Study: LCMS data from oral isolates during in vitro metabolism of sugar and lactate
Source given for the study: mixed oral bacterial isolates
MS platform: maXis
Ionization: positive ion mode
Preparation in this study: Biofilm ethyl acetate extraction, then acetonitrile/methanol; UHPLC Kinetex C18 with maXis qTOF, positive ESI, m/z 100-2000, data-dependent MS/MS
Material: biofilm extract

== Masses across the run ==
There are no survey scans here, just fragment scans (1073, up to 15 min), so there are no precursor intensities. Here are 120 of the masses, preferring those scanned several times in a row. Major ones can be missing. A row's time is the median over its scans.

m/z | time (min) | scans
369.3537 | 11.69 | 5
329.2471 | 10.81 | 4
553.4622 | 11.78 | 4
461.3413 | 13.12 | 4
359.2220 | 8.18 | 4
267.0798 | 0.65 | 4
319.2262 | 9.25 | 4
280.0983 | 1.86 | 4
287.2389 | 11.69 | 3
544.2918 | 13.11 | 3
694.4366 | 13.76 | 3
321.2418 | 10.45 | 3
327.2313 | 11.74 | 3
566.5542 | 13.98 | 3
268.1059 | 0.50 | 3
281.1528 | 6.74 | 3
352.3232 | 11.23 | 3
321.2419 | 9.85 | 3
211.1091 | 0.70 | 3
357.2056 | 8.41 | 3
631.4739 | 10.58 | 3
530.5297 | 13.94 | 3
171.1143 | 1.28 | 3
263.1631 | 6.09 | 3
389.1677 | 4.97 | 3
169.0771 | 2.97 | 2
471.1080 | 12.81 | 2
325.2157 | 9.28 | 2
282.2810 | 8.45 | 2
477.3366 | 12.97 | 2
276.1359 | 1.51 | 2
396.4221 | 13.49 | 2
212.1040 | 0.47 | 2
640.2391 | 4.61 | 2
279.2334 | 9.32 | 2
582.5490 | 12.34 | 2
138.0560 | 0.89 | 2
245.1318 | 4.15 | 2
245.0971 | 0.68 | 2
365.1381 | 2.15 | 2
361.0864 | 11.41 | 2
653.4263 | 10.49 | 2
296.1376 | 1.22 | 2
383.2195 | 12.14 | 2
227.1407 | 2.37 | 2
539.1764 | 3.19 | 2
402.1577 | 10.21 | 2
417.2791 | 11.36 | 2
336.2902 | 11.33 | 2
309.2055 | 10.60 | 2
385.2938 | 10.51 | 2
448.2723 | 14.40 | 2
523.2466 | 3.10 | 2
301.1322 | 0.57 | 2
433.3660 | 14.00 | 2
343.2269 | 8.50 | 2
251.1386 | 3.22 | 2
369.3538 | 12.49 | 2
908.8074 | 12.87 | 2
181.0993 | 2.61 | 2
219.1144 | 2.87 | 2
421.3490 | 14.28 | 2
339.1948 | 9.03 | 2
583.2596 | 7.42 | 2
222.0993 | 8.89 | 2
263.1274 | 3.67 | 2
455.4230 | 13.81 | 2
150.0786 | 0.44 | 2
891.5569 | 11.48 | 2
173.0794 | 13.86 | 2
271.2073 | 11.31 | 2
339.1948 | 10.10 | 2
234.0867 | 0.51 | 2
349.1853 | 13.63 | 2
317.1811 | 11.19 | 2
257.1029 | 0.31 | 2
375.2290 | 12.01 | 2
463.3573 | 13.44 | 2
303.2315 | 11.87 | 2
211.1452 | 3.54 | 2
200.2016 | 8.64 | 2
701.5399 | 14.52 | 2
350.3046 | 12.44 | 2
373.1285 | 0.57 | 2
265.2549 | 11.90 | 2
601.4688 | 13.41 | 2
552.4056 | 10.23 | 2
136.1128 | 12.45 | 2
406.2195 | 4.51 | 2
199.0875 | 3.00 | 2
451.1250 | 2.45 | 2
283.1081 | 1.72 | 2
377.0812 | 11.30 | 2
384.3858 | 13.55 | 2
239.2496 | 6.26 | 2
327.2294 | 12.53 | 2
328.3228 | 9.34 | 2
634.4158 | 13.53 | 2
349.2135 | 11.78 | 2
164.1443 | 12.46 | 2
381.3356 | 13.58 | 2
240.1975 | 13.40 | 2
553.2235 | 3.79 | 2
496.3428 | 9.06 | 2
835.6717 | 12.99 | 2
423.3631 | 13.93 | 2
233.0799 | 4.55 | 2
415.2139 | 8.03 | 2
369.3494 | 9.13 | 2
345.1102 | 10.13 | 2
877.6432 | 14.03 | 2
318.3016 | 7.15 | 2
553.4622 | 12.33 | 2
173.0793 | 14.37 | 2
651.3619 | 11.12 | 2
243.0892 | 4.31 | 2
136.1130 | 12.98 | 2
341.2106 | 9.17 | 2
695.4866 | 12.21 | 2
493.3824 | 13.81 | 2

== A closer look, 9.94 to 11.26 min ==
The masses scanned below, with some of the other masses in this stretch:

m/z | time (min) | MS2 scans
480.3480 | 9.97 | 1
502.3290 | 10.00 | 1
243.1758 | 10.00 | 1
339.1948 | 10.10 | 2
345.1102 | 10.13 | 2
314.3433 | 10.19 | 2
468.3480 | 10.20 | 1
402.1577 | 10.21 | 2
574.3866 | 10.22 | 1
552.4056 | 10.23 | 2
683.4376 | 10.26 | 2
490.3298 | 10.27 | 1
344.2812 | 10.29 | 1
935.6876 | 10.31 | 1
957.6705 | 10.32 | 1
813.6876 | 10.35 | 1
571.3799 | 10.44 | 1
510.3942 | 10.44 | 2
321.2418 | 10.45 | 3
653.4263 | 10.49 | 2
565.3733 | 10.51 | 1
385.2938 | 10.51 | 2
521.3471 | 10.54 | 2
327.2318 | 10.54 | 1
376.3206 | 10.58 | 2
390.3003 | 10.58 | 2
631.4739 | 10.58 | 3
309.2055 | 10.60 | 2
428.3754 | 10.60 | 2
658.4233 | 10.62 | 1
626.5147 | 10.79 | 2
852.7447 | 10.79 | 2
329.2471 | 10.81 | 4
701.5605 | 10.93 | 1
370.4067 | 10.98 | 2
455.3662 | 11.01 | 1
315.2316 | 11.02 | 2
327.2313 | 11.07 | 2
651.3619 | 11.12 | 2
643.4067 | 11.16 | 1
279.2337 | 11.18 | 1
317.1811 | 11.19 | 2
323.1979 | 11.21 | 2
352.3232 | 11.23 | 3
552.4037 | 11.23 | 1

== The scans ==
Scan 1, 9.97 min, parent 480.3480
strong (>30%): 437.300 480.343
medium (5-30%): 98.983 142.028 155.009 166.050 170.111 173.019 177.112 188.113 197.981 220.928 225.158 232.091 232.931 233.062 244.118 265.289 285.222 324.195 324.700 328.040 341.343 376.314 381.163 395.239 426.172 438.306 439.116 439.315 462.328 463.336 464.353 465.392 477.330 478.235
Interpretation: Ranked ion formulas (unconfirmed): C24H51NO6P+ 0.19.

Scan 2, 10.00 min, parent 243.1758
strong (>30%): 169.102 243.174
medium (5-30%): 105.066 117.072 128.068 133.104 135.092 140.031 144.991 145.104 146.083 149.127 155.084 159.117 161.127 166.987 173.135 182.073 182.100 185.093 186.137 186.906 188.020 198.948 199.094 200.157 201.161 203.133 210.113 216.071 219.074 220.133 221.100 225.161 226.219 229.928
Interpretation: Best ion formula, uncertain: C17H23O+. Some main peaks are unassigned, so the spectrum may be mixed.

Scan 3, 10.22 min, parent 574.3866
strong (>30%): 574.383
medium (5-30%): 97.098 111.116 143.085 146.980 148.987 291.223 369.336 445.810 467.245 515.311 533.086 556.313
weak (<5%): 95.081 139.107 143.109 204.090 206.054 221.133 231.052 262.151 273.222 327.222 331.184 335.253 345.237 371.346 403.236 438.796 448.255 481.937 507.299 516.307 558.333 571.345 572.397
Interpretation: Precursor loses C3H9N to 515.311. Best ion formula, uncertain: C28H58NNaO7P+.

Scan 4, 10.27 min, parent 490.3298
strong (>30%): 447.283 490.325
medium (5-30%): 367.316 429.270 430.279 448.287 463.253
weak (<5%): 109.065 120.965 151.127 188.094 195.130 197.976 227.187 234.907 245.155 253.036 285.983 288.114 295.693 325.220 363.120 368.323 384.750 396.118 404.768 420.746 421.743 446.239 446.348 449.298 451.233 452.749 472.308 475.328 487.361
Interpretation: Likely the lipid LPE O-18:0 (C23H50NO6P, [M+Na]+). A better scan would help confirm this.

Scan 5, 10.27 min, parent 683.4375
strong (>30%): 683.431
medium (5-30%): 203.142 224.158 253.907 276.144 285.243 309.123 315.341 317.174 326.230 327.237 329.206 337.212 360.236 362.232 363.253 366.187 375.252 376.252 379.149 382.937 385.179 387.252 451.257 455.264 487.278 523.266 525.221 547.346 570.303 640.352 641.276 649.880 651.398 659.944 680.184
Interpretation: Best ion formula, uncertain: C35H64NaO11+. Another ion of the same compound would help confirm this.

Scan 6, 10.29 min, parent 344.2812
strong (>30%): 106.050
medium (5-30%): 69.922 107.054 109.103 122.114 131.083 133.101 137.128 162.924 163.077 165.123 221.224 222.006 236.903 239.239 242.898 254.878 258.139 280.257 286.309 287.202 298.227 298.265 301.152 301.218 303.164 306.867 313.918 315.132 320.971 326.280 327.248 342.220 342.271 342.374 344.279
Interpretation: Best ion formula, uncertain: C19H38NO4+.

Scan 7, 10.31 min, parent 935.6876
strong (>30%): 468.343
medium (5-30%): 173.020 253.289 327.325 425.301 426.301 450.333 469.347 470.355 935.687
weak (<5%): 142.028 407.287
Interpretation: Comes out with scan 4, and the two masses fit one molecule, C23H50NO6P, as [M+Na]+ there and [2M+H]+ here. That would make the ion C46H101N2O12P2+.

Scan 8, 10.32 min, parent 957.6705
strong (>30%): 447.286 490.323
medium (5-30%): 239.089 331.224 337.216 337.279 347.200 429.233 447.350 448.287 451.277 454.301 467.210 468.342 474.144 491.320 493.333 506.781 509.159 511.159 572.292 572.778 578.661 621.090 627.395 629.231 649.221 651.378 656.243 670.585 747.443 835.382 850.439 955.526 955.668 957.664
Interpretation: Appears at about the same time as scan 4, and together they fit one molecule, C23H50NO6P, as [M+Na]+ there and [2M+Na]+ here. A weak lead: LPE O-18:0, C23H50NO6P, [2M+Na]+. Another ion of the same compound would help confirm this.

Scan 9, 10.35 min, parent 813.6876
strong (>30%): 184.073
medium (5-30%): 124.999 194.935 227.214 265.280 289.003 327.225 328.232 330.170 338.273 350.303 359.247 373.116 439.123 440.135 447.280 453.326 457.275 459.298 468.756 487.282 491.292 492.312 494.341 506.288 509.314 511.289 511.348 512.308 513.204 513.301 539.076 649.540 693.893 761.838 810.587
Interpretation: sphingomyelin; SM 42:2;O2; C47H93N2O6P; [M+H]+.

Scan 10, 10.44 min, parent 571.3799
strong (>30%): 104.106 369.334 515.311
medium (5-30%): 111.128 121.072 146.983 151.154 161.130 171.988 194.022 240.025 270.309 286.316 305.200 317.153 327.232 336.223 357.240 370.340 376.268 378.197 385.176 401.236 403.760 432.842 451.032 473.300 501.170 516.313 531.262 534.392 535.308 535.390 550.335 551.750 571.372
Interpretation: Precursor loses C4H8 to 515.311. By mass alone: 104.106 C5H14NO+.

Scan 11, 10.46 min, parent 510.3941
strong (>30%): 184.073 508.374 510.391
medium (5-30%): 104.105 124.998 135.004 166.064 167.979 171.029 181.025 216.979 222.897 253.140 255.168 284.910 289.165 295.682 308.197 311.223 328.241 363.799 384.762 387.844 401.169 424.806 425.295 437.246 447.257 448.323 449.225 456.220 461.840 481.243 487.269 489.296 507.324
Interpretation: Ion C26H57NO6P+, likely [M+H]+ of C26H56NO6P; structure open.

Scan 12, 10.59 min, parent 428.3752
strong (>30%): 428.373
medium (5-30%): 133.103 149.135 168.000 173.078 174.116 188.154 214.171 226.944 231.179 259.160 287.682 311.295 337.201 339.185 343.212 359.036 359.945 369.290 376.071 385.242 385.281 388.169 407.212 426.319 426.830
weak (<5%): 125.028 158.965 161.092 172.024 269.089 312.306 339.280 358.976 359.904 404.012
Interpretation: Best ion formula, uncertain: C25H50NO4+.

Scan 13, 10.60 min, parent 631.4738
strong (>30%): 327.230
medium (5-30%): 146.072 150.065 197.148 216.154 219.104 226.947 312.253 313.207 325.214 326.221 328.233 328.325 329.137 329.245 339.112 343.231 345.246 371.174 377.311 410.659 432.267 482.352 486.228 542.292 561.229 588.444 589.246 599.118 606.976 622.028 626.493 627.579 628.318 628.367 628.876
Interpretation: Best ion formula, uncertain: C40H64NaO4+. A better scan would help confirm this.

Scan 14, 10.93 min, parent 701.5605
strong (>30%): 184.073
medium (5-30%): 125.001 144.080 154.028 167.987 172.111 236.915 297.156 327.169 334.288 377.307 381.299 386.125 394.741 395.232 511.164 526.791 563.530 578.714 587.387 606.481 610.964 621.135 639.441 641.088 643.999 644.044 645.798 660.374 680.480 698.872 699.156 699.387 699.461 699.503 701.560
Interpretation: Level 3: SM 34:2;O2 | C39H77N2O6P | [M+H]+. Only the total of carbons and double bonds is known.

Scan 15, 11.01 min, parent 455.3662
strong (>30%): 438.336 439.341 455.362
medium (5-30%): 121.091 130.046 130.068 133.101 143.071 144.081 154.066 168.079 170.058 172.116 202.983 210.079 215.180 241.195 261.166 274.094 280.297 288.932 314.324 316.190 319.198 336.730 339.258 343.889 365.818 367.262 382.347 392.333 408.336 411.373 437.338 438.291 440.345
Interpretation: Precursor loses NH3 to 438.336, CO2 to 411.373. Ranked ion formulas (unconfirmed): C29H47N2O2+ 0.18.

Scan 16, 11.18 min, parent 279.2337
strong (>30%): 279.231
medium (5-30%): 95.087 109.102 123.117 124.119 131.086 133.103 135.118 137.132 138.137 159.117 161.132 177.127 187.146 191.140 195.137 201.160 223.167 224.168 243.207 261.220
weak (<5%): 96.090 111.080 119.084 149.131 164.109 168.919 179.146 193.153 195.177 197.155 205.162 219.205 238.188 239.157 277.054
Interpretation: Composition C18H31O2+; not identified further.

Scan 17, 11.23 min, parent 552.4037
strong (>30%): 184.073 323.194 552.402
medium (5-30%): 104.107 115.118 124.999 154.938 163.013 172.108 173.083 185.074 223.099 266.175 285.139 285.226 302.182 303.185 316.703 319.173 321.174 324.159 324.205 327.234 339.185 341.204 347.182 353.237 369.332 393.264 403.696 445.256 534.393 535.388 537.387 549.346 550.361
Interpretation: Fragments are those of a lysophosphatidylcholine. Mass fits LPC 20:0, C28H58NO7P, as [M+H]+. The spectrum gives chain length, not branching or attachment site.

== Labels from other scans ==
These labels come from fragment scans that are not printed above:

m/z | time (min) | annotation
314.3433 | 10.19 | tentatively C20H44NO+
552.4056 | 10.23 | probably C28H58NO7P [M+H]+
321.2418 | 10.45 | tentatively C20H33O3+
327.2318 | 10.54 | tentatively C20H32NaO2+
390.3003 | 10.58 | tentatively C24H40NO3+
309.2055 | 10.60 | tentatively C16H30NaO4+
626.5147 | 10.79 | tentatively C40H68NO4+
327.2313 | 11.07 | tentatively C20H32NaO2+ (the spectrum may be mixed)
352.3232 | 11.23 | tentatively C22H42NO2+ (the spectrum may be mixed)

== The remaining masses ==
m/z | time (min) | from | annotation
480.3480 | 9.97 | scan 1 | no label
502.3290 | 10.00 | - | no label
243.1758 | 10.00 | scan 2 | tentatively C17H23O+ (the spectrum may be mixed)
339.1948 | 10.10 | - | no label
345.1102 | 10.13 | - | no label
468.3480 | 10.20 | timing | probably [M+H]+ of the molecule that gives 490.3298 (likely LPE O-18:0)
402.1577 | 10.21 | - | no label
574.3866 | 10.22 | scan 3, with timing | probably [M+Na]+ of the molecule that gives 552.4056 (C28H58NO7P)
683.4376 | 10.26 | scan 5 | tentatively C35H64NaO11+
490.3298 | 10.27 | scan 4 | likely LPE O-18:0, C23H50NO6P [M+Na]+
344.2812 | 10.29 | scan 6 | tentatively C19H38NO4+
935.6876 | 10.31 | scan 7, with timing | probably [2M+H]+ of the molecule that gives 490.3298 (likely LPE O-18:0)
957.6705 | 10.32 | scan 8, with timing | probably [2M+Na]+ of the molecule that gives 490.3298 (likely LPE O-18:0)
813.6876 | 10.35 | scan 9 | SM 42:2;O2, C47H93N2O6P [M+H]+
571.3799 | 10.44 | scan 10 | no label
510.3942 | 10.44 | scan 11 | probably C26H56NO6P [M+H]+
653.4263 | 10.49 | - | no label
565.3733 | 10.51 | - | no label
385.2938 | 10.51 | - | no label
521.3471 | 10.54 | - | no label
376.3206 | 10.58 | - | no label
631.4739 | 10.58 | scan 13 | tentatively C40H64NaO4+
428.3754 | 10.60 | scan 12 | tentatively C25H50NO4+
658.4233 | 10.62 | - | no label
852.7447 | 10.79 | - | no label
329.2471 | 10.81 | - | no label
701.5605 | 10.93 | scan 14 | SM 34:2;O2, C39H77N2O6P [M+H]+
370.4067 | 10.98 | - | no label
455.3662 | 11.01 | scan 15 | no label
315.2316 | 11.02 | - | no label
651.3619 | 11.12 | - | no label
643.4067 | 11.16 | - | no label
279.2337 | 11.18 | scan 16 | C18H31O2+
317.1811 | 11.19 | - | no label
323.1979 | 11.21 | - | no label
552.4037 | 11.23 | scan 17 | LPC 20:0, C28H58NO7P [M+H]+

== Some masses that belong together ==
- At 10.23 min, 2 masses probably come from one molecule, C28H58NO7P: 552.4056 [M+H]+ and 574.3866 [M+Na]+.
- At 10.27 min, 4 masses probably come from one molecule, likely LPE O-18:0 (C23H50NO6P): 490.3298 [M+Na]+, 468.3480 [M+H]+, 935.6876 [2M+H]+ and 957.6705 [2M+Na]+.